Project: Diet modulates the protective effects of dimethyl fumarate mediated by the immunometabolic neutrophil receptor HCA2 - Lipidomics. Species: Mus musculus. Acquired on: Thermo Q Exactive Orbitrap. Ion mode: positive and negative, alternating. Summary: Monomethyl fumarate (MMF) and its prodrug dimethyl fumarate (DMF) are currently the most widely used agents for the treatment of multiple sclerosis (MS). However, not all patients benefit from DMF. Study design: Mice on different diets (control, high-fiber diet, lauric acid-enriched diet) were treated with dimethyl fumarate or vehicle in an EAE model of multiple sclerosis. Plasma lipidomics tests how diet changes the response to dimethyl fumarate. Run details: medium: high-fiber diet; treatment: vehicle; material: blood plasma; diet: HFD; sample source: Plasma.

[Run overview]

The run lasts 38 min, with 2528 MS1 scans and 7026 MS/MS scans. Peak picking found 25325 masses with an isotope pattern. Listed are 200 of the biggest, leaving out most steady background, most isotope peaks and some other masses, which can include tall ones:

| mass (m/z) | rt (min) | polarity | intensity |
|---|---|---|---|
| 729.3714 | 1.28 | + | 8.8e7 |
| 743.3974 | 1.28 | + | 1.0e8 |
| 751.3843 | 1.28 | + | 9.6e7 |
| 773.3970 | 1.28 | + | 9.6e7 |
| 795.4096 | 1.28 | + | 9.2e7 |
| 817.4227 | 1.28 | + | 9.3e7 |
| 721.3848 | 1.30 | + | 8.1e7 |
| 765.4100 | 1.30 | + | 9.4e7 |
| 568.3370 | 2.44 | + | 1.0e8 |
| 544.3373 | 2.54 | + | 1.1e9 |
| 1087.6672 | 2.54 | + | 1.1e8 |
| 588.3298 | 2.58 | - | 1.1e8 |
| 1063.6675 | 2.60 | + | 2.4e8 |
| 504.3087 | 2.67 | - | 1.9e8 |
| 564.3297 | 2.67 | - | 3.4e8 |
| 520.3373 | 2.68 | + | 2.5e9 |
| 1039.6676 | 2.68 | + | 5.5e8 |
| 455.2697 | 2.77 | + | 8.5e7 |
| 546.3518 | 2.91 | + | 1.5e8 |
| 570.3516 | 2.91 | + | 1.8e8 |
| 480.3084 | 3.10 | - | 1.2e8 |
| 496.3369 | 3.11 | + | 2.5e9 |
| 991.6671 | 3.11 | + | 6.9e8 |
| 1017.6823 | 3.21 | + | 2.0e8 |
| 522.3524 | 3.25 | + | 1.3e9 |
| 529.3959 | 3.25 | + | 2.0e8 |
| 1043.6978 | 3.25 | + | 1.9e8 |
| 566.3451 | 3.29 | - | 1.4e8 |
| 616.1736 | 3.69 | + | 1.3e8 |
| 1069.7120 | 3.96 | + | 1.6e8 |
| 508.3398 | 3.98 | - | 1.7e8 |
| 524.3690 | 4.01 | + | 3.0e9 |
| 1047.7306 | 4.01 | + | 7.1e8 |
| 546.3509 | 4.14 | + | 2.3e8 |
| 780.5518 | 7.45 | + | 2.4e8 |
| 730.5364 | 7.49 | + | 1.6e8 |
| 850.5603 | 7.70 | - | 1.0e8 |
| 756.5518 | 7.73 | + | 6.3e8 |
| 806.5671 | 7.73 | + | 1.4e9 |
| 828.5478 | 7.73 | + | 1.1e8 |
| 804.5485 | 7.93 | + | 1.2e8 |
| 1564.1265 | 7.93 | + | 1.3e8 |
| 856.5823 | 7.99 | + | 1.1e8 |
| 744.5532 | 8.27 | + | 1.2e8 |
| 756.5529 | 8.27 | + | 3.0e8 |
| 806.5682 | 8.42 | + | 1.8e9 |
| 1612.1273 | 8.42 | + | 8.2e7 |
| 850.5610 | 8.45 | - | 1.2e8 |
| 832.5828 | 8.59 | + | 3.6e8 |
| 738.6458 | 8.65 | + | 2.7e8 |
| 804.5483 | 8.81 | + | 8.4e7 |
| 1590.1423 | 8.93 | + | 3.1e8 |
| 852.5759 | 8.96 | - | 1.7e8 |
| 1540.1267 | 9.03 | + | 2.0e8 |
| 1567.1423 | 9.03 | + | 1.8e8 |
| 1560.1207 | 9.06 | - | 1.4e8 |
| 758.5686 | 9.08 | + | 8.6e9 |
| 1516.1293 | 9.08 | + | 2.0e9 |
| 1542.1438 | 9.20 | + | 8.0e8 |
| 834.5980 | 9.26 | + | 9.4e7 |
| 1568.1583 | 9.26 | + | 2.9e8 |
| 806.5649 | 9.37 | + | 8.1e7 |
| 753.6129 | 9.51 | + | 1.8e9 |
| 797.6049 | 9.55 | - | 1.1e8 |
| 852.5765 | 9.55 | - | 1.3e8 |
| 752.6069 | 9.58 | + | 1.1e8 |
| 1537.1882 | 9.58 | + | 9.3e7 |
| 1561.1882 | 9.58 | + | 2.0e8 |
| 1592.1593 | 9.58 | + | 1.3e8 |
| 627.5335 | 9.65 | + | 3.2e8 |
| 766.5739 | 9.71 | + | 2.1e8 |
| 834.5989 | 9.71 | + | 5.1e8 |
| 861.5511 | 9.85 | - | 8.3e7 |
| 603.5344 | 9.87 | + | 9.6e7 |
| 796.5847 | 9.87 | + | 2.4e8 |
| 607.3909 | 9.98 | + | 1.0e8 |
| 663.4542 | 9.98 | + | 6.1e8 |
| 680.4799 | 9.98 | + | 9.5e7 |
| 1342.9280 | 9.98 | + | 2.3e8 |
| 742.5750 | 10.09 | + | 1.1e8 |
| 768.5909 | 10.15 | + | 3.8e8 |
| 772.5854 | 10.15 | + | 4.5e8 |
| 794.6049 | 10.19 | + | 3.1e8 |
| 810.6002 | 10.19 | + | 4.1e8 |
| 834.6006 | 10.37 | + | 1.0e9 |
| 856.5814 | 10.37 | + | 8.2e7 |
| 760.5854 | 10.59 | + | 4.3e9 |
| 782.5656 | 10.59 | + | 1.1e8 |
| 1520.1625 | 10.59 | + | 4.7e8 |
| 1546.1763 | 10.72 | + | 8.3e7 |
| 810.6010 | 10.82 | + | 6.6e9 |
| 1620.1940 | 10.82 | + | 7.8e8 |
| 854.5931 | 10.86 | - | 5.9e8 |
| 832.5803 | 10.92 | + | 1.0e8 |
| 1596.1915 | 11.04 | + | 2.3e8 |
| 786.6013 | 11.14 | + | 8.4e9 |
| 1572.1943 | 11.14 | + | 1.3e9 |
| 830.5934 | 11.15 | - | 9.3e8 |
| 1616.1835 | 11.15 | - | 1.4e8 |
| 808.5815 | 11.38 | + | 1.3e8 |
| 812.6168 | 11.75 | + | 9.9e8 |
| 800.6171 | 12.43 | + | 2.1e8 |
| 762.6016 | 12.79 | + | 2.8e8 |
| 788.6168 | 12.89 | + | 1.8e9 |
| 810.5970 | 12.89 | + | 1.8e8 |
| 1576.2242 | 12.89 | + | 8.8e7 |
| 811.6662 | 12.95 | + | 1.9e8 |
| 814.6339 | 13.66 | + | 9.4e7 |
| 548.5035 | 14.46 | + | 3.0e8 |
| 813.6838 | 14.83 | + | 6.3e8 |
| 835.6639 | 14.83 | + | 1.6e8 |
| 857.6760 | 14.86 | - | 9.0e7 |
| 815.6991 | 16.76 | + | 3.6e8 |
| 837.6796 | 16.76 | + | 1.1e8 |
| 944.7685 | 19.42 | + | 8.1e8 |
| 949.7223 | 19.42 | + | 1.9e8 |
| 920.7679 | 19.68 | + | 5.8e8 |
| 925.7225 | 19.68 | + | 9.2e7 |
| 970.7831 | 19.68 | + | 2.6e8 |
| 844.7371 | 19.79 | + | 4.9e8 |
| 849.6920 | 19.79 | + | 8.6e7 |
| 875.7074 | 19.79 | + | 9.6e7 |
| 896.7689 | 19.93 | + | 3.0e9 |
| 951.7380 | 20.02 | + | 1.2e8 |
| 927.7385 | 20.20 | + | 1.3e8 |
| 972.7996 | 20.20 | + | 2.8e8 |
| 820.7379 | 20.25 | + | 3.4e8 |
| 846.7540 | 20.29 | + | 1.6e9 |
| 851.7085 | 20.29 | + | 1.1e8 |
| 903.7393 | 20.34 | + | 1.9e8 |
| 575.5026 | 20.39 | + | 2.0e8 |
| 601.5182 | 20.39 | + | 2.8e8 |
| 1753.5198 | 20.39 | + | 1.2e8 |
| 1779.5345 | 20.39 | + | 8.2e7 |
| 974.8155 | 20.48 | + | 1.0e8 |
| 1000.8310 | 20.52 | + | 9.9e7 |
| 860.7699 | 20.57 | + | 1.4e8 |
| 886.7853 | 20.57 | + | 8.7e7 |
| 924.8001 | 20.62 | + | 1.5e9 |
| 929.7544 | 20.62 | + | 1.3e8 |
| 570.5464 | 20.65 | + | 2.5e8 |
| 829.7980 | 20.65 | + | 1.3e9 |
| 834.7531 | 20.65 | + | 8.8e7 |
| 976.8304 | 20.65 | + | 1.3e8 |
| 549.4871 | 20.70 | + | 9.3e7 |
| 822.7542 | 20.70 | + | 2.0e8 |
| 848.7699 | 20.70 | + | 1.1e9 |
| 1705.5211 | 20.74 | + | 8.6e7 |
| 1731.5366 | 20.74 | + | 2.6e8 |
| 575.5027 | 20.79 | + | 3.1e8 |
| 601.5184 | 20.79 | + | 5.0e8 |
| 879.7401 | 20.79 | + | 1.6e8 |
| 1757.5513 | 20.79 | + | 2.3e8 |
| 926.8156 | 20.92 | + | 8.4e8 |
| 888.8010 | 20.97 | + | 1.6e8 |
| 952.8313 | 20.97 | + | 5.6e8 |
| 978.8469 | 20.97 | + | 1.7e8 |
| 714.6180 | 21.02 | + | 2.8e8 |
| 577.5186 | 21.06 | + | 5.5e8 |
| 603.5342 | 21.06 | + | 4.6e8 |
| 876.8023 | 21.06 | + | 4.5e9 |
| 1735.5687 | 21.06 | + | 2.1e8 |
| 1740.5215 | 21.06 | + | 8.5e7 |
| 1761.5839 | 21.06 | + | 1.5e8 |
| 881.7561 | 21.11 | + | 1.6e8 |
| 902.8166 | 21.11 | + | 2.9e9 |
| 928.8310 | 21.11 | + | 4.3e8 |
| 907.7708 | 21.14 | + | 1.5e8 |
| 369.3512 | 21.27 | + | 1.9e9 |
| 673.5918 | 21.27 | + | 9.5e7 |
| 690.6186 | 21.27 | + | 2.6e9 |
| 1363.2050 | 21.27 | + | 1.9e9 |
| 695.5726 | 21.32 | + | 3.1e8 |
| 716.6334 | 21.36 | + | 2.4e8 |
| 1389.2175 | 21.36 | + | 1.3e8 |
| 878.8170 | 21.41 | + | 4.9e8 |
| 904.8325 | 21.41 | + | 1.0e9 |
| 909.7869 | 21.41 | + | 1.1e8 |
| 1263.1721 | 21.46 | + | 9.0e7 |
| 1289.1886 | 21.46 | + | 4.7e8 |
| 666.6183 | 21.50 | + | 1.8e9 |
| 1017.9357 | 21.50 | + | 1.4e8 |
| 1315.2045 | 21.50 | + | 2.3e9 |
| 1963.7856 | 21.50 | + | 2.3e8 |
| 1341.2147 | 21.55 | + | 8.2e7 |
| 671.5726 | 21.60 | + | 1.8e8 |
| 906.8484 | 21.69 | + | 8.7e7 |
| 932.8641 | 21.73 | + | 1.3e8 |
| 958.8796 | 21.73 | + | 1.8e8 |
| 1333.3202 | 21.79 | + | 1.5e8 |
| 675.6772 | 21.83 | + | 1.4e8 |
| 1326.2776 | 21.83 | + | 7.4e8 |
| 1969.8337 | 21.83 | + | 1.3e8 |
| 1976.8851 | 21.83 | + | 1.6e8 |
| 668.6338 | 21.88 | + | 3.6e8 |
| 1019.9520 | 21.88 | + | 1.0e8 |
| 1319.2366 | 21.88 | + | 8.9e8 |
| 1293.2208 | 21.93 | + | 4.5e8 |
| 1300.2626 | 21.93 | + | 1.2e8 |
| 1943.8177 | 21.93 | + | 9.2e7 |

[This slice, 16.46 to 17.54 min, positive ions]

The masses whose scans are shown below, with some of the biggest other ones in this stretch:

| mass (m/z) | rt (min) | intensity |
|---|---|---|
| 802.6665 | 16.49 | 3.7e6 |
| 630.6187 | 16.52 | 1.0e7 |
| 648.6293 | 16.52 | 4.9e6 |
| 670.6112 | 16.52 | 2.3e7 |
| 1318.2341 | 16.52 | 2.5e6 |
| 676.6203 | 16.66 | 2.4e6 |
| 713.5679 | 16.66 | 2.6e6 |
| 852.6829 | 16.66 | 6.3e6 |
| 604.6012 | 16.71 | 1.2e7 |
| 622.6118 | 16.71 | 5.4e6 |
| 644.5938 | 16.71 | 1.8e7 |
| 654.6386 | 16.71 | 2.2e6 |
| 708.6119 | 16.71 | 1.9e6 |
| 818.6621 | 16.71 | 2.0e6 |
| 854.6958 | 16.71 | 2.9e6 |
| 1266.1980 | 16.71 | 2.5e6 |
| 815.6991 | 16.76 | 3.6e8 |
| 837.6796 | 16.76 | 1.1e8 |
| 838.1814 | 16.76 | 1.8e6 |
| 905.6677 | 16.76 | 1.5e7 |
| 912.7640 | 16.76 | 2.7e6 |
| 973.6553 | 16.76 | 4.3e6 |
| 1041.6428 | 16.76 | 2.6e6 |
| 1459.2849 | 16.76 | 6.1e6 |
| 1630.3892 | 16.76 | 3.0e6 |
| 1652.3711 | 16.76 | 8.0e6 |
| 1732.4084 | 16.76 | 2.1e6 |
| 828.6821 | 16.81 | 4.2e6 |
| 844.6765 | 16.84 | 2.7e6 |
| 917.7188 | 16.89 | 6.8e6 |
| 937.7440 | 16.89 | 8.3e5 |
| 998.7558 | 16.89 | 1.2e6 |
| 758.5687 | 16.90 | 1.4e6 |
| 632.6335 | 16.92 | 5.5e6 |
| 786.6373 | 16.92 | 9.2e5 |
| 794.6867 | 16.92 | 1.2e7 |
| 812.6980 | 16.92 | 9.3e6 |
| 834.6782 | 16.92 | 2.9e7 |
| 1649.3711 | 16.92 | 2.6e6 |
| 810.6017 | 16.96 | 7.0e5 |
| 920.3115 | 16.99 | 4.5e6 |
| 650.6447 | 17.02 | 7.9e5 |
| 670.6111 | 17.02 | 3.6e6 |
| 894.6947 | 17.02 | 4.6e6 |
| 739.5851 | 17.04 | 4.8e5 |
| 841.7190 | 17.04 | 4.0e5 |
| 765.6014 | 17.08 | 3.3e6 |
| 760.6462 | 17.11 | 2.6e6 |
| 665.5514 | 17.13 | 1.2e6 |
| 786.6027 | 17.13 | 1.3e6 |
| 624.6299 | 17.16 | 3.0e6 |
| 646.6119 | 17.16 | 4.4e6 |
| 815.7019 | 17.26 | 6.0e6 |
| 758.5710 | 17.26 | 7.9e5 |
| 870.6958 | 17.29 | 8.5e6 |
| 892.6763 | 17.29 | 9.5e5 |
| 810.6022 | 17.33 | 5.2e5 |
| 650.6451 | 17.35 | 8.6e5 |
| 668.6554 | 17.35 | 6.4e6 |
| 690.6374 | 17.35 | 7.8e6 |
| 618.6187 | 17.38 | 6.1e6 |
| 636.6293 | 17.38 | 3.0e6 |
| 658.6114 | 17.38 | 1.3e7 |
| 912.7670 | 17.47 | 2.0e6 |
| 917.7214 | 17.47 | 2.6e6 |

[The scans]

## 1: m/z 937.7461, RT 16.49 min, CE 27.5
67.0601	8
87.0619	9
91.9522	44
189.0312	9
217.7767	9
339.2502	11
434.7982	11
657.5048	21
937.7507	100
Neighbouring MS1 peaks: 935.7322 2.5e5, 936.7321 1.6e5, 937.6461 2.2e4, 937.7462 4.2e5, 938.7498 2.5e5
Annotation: Ion formula C57H102NaO8+; adduct and structure open. A better scan would help confirm this.

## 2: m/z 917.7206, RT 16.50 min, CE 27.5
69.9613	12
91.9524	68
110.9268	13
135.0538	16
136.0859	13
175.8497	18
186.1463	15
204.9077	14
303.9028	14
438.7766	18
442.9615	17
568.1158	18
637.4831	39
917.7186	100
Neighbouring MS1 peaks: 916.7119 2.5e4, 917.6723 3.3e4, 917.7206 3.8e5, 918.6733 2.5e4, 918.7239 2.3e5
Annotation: Ion formula probably C57H98NaO7+. A better scan would help confirm this. Some main peaks are unassigned, so the spectrum may be mixed.

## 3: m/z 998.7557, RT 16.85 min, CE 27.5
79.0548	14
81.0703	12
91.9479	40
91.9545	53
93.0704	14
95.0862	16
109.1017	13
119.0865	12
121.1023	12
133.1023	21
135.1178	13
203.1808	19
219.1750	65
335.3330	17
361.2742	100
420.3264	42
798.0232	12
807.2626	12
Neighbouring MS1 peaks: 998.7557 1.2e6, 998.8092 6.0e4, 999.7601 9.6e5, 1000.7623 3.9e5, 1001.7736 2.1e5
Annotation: Small ions: 135.1178 C10H15+, 133.1023 C10H13+, 121.1023 C9H13+, 119.0865 C9H11+, 109.1017 C8H13+, 95.0862 C7H11+, 93.0704 C7H9+, 81.0703 C6H9+, 79.0548 C6H7+.

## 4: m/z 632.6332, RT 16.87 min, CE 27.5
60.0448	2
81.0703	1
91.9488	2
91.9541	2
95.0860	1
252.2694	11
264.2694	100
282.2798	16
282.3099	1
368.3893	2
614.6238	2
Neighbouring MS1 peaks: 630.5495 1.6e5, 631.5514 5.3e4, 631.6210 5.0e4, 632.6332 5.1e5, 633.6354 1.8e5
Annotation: The fragments point to ceramide: Cer 18:1;O2/24:0, C42H83NO3, [M+H-H2O]+.
Assigned peaks:
252.2694 C17H34N+
264.2694 C18H34N+
282.2798 C18H36NO+

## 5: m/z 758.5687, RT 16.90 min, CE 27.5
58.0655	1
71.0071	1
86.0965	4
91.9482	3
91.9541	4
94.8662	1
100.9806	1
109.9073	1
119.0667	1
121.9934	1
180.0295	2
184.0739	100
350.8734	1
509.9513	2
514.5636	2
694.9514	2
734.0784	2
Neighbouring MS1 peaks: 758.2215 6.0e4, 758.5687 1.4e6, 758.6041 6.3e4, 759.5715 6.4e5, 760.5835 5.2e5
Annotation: Fragments are those of a phosphatidylcholine. Mass fits PC 34:2, C42H80NO8P, as [M+H]+.
Assigned peaks:
184.0739 C5H15NO4P+

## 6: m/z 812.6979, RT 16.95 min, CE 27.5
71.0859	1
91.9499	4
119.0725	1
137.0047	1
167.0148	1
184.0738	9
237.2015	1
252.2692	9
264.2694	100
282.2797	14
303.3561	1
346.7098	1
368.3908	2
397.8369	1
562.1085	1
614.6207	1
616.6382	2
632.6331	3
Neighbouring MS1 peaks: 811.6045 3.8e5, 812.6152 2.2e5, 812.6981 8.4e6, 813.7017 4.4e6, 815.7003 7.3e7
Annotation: hexosylceramide; HexCer 18:1;O2/24:0; C48H93NO8; [M+H]+.
Assigned peaks:
252.2692 C17H34N+
264.2694 C18H34N+
282.2797 C18H36NO+

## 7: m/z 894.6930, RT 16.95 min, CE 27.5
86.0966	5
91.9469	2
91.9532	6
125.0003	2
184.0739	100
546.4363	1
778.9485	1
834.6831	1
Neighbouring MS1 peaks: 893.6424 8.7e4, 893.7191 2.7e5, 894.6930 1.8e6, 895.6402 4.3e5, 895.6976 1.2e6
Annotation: Fragments are those of a phosphatidylcholine. Mass fits PC 44:4, C52H96NO8P, as [M+H]+.
Assigned peaks:
86.0966 C5H12N+
184.0739 C5H15NO4P+

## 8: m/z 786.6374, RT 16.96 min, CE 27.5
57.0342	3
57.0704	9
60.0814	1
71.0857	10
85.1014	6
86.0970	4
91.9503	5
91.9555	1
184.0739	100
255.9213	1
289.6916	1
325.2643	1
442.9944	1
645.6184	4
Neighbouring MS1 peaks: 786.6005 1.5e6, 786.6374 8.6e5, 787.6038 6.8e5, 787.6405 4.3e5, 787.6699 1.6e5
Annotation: Lipid PE O-40:2 (C45H88NO7P, [M+H]+); chains and positions are not fixed.
Assigned peaks:
57.0704 C4H9+
71.0857 C5H11+
85.1014 C6H13+
86.0970 C5H12N+
184.0739 C5H15NO4P+
645.6184 C43H81O3+ (C2H8NO4P lost)

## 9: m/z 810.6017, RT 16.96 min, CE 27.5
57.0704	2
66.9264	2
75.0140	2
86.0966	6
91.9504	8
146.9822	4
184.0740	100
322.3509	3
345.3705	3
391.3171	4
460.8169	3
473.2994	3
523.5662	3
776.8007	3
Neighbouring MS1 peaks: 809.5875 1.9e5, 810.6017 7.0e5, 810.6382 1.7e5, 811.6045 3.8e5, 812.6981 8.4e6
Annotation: C46H85NO8P+; most likely C46H84NO8P as [M+H]+. No structure assigned. Likely class: Glycerophospholipids.
Assigned peaks:
86.0966 C5H12N+
184.0740 C5H15NO4P+

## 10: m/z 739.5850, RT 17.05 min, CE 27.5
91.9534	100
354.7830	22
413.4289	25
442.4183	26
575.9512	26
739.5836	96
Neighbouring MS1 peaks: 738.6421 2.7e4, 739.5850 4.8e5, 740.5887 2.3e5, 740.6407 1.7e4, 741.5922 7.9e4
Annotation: Ion formula C45H80NaO6+; adduct and structure open. A better scan would help confirm this.

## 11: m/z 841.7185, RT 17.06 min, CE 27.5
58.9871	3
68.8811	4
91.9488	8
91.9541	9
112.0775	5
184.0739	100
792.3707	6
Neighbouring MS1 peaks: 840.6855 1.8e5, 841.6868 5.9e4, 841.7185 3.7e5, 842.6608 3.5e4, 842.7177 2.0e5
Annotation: SM 44:2;O2, C49H97N2O6P, [M+H]+; sphingomyelin by its class-specific fragments. Sum composition; the individual chains are not resolved.
Assigned peaks:
184.0739 C5H15NO4P+

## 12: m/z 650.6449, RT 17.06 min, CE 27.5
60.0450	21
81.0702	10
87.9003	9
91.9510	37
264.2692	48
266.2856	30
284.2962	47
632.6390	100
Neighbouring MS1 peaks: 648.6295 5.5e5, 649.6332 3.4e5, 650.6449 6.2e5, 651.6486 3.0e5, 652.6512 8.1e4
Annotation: C42H84NO3+; most likely C42H83NO3 as [M+H]+. No structure assigned. Likely class: Sphingolipids.
Assigned peaks:
60.0450 C2H6NO+
81.0702 C6H9+
264.2692 C18H34N+
266.2856 C18H36N+
284.2962 C18H38NO+
632.6390 C42H82NO2+ (H2O lost)

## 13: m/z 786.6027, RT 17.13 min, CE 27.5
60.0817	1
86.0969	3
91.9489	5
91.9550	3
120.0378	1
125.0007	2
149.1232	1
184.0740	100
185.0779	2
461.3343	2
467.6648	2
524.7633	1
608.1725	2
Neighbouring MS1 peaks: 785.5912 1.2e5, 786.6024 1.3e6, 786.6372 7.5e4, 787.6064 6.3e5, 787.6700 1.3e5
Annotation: phosphatidylcholine; PC 36:2; C44H84NO8P; [M+H]+.
Assigned peaks:
184.0740 C5H15NO4P+

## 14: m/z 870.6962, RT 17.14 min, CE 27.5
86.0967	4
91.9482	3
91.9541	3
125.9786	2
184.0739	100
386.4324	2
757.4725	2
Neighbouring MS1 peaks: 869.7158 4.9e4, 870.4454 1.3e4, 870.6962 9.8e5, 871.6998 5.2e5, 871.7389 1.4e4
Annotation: phosphatidylcholine; PC 42:2; C50H96NO8P; [M+H]+.
Assigned peaks:
184.0739 C5H15NO4P+

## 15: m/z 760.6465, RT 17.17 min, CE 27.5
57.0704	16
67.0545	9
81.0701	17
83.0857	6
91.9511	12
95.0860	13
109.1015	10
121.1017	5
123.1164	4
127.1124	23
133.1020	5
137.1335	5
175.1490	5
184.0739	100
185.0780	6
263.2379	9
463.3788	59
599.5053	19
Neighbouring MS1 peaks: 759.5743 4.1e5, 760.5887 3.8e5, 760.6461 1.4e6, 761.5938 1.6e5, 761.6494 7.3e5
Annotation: triacylglycerol; TG 44:4; C47H82O6; [M+NH4]+.
Assigned peaks:
57.0704 C4H9+
67.0545 C5H7+
81.0701 C6H9+
83.0857 C6H11+
95.0860 C7H11+
109.1015 C8H13+
121.1017 C9H13+
123.1164 C9H15+
127.1124 C8H15O+
133.1020 C10H13+
137.1335 C10H17+
175.1490 C13H19+
263.2379 C18H31O+
463.3788 C29H51O4+
599.5053 C39H67O4+ (C8H19NO2 lost)

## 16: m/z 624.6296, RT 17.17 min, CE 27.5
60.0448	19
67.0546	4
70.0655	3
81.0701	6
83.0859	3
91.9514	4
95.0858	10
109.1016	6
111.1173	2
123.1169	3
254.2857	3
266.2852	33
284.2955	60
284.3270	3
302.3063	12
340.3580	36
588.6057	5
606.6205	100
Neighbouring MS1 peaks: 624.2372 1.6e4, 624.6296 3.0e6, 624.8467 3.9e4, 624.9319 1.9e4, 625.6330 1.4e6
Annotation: C40H81NO3, seen as [M+H]+: Cer 40:0;O2. Belongs to ceramide.
Assigned peaks:
95.0858 C7H11+
109.1016 C8H13+
111.1173 C8H15+
123.1169 C9H15+
254.2857 C17H36N+
266.2852 C18H36N+
284.2955 C18H38NO+
302.3063 C18H40NO2+
340.3580 C22H46NO+
588.6057 C40H78NO+ (2 H2O lost)
606.6205 C40H80NO2+ (H2O lost)

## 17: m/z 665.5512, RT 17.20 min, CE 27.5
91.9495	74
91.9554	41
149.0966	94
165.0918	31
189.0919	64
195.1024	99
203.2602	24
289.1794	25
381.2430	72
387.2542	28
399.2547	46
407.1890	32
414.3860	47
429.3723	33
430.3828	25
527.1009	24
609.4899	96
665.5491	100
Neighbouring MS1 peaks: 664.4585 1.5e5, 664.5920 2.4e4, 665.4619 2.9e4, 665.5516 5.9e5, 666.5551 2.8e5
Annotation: Neutral losses: C4H8 to 609.4899. Tentative formulas, best first: C44H73O4+ 0.41.

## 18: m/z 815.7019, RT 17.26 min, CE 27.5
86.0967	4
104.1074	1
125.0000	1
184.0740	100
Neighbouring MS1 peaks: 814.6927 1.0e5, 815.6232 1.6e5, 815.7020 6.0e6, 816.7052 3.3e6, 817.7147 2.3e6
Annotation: Lipid SM 42:1;O2 (C47H95N2O6P, [M+H]+); chains and positions are not fixed.
Assigned peaks:
184.0740 C5H15NO4P+

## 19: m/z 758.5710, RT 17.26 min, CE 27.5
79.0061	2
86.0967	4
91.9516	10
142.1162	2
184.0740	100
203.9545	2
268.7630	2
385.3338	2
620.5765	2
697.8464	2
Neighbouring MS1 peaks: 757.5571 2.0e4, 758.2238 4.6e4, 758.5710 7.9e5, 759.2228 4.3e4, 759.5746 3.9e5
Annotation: PC 34:2, C42H80NO8P, [M+H]+; phosphatidylcholine by its class-specific fragments.
Assigned peaks:
184.0740 C5H15NO4P+

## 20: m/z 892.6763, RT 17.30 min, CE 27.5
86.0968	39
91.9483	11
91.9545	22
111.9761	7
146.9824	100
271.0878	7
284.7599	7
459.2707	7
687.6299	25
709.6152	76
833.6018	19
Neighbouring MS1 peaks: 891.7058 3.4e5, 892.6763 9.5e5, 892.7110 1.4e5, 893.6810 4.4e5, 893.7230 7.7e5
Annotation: Appears at about the same time as scan 14, and together they fit one molecule, C50H96NO8P, as [M+H]+ there and [M+Na]+ here. That would make the ion C50H96NNaO8P+.
Assigned peaks:
86.0968 C5H12N+
146.9824 C2H5NaO4P+
833.6018 C47H87NaO8P+ (C3H9N lost)

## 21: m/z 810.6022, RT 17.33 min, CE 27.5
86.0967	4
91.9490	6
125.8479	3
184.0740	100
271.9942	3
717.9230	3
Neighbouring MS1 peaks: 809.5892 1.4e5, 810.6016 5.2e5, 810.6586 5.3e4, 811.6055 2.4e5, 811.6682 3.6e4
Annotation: Fragments are those of a phosphatidylcholine. Mass fits PC 38:4, C46H84NO8P, as [M+H]+.
Assigned peaks:
86.0967 C5H12N+
184.0740 C5H15NO4P+

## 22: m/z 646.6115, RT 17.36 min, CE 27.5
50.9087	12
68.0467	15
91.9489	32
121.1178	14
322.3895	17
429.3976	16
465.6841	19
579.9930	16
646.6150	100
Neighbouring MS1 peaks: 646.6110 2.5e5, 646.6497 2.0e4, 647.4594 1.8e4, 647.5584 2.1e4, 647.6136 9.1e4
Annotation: Comes out with scan 16, and together they fit one molecule, C40H81NO3, as [M+H]+ there and [M+Na]+ here. Going by this scan only: Ion formula probably C42H80NO3+. A better scan would help confirm this.

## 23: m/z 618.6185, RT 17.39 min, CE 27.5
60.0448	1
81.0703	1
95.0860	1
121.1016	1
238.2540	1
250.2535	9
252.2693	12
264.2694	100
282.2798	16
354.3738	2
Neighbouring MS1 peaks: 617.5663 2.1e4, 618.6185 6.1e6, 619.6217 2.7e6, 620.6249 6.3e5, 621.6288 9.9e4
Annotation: Cer 18:1;O2/23:0, C41H81NO3, [M+H-H2O]+; ceramide by its class-specific fragments.
Assigned peaks:
250.2535 C17H32N+
252.2693 C17H34N+
264.2694 C18H34N+
282.2798 C18H36NO+

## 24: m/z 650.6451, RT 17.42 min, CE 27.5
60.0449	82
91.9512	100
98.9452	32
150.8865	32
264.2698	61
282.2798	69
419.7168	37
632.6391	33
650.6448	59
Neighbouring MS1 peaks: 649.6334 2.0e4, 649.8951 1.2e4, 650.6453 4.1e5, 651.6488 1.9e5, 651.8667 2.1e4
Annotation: The fragments point to ceramide: Cer 18:1;O2/24:0, C42H83NO3, [M+H]+.
Assigned peaks:
60.0449 C2H6NO+
264.2698 C18H34N+
282.2798 C18H36NO+
632.6391 C42H82NO2+ (H2O lost)
650.6448 precursor

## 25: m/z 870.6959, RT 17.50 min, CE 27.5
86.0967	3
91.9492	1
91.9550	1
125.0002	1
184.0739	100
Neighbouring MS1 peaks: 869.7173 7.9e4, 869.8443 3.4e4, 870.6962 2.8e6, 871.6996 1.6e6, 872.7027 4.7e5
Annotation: Level 3: PC 42:2 | C50H96NO8P | [M+H]+.
Assigned peaks:
184.0739 C5H15NO4P+

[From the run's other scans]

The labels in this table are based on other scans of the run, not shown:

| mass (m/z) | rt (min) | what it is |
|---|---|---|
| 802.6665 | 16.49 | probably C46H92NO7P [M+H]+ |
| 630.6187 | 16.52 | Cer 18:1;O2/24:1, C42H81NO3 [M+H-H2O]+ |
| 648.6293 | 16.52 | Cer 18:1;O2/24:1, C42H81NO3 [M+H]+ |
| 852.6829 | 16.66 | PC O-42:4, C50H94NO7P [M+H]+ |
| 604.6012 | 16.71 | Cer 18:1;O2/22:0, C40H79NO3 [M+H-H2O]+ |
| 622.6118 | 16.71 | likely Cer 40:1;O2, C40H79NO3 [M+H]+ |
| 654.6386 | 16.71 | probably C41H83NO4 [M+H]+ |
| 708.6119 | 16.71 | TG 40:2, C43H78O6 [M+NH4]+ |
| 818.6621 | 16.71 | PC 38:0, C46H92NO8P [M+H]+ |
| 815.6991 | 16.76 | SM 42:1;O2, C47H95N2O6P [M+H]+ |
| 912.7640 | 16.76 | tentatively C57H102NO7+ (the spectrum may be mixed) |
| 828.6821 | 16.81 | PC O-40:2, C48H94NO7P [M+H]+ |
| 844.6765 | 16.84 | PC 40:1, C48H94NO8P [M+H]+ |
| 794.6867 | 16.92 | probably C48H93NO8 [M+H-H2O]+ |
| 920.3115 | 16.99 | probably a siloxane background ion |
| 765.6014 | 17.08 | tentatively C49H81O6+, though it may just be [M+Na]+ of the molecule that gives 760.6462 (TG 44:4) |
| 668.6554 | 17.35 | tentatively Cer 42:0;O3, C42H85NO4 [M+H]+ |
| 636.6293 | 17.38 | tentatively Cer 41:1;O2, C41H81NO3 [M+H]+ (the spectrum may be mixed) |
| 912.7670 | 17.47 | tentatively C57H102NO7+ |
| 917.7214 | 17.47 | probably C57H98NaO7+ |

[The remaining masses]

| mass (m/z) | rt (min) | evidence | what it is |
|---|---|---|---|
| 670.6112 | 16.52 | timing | probably [M+Na]+ of the molecule that gives 648.6293 (Cer 18:1;O2/24:1) |
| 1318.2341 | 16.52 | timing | probably [2M+Na]+ of the molecule that gives 648.6293 (Cer 18:1;O2/24:1) |
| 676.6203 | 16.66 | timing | probably [M+Na]+ of the molecule that gives 654.6386 (C41H83NO4) |
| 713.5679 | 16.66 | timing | probably [M+Na]+ of the molecule that gives 708.6119 (TG 40:2) |
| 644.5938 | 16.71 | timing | probably [M+Na]+ of the molecule that gives 622.6118 (likely Cer 40:1;O2) |
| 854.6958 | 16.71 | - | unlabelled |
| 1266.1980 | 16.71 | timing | probably [2M+Na]+ of the molecule that gives 622.6118 (likely Cer 40:1;O2) |
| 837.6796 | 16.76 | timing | probably [M+Na]+ of the molecule that gives 815.6991 (SM 42:1;O2) |
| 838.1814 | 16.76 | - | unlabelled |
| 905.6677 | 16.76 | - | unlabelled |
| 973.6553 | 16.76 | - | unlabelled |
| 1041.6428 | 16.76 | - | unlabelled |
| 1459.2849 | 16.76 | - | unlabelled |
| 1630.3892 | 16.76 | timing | probably [2M+H]+ of the molecule that gives 815.6991 (SM 42:1;O2) |
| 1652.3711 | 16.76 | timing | probably [2M+Na]+ of the molecule that gives 815.6991 (SM 42:1;O2) |
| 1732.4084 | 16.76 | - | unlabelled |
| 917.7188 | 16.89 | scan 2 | tentatively C57H98NaO7+ (the spectrum may be mixed) |
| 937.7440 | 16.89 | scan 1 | probably C57H102NaO8+ |
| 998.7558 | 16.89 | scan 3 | unlabelled |
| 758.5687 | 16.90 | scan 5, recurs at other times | PC 34:2, C42H80NO8P [M+H]+ (perhaps background, or a peak's tail) |
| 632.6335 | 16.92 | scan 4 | Cer 18:1;O2/24:0, C42H83NO3 [M+H-H2O]+ |
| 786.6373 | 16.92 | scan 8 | PE O-40:2, C45H88NO7P [M+H]+ |
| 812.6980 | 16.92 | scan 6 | HexCer 18:1;O2/24:0, C48H93NO8 [M+H]+ |
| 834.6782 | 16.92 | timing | probably [M+Na]+ of the molecule that gives 812.6980 (HexCer 18:1;O2/24:0) |
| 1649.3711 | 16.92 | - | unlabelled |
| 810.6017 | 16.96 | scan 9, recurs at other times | probably C46H84NO8P [M+H]+ (perhaps background, or a peak's tail) |
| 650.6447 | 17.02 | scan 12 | probably C42H83NO3 [M+H]+ |
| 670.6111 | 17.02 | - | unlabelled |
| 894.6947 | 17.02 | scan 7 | PC 44:4, C52H96NO8P [M+H]+ |
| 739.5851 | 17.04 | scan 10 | probably C45H80NaO6+ |
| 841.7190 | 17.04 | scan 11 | SM 44:2;O2, C49H97N2O6P [M+H]+ |
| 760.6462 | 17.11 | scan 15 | TG 44:4, C47H82O6 [M+NH4]+ |
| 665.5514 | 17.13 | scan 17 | unlabelled |
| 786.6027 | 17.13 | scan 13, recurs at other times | PC 36:2, C44H84NO8P [M+H]+ (perhaps background, or a peak's tail) |
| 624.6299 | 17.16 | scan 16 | putatively Cer 40:0;O2, C40H81NO3 [M+H]+ |
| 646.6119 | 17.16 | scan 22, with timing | tentatively C42H80NO3+, though it may just be [M+Na]+ of the molecule that gives 624.6299 (putatively Cer 40:0;O2) |
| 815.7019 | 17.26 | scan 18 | SM 42:1;O2, C47H95N2O6P [M+H]+ |
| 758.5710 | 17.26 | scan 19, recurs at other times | PC 34:2, C42H80NO8P [M+H]+ (perhaps background, or a peak's tail) |
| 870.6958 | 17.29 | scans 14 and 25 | PC 42:2, C50H96NO8P [M+H]+ |
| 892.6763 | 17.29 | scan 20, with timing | probably [M+Na]+ of the molecule that gives 870.6958 (PC 42:2) |
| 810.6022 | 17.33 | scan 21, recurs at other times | PC 38:4, C46H84NO8P [M+H]+ (perhaps background, or a peak's tail) |
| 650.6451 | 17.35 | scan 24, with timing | Cer 18:1;O2/24:0, C42H83NO3 [M+H]+, though it may just be [M+H-H2O]+ of the molecule that gives 668.6554 (tentatively Cer 42:0;O3) |
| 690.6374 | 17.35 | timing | probably [M+Na]+ of the molecule that gives 668.6554 (tentatively Cer 42:0;O3) |
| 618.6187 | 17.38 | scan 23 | Cer 18:1;O2/23:0, C41H81NO3 [M+H-H2O]+ |
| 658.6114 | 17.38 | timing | probably [M+Na]+ of the molecule that gives 636.6293 (tentatively Cer 41:1;O2) |

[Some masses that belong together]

- At 16.52 min, 3 masses probably come from one molecule, Cer 18:1;O2/24:1 (C42H81NO3): 648.6293 [M+H]+, 670.6112 [M+Na]+ and 1318.2341 [2M+Na]+.
- At 16.71 min, 3 masses probably come from one molecule, likely Cer 40:1;O2 (C40H79NO3): 622.6118 [M+H]+, 644.5938 [M+Na]+ and 1266.1980 [2M+Na]+.
- At 16.71 min, 2 masses probably come from one molecule, TG 40:2 (C43H78O6): 708.6119 [M+NH4]+ and 713.5679 [M+Na]+.
- At 16.71 min, 2 masses probably come from one molecule, C41H83NO4: 654.6386 [M+H]+ and 676.6203 [M+Na]+.
- At 16.76 min, 4 masses probably come from one molecule, SM 42:1;O2 (C47H95N2O6P): 815.6991 [M+H]+, 837.6796 [M+Na]+, 1630.3892 [2M+H]+ and 1652.3711 [2M+Na]+.
- At 16.92 min, 2 masses probably come from one molecule, HexCer 18:1;O2/24:0 (C48H93NO8): 812.6980 [M+H]+ and 834.6782 [M+Na]+.
- At 17.29 min, 2 masses probably come from one molecule, PC 42:2 (C50H96NO8P): 870.6958 [M+H]+ and 892.6763 [M+Na]+.
- At 17.35 min, 2 masses probably come from one molecule, tentatively Cer 42:0;O3 (C42H85NO4): 668.6554 [M+H]+ and 690.6374 [M+Na]+.
- At 17.38 min, 2 masses probably come from one molecule, tentatively Cer 41:1;O2 (C41H81NO3): 636.6293 [M+H]+ and 658.6114 [M+Na]+.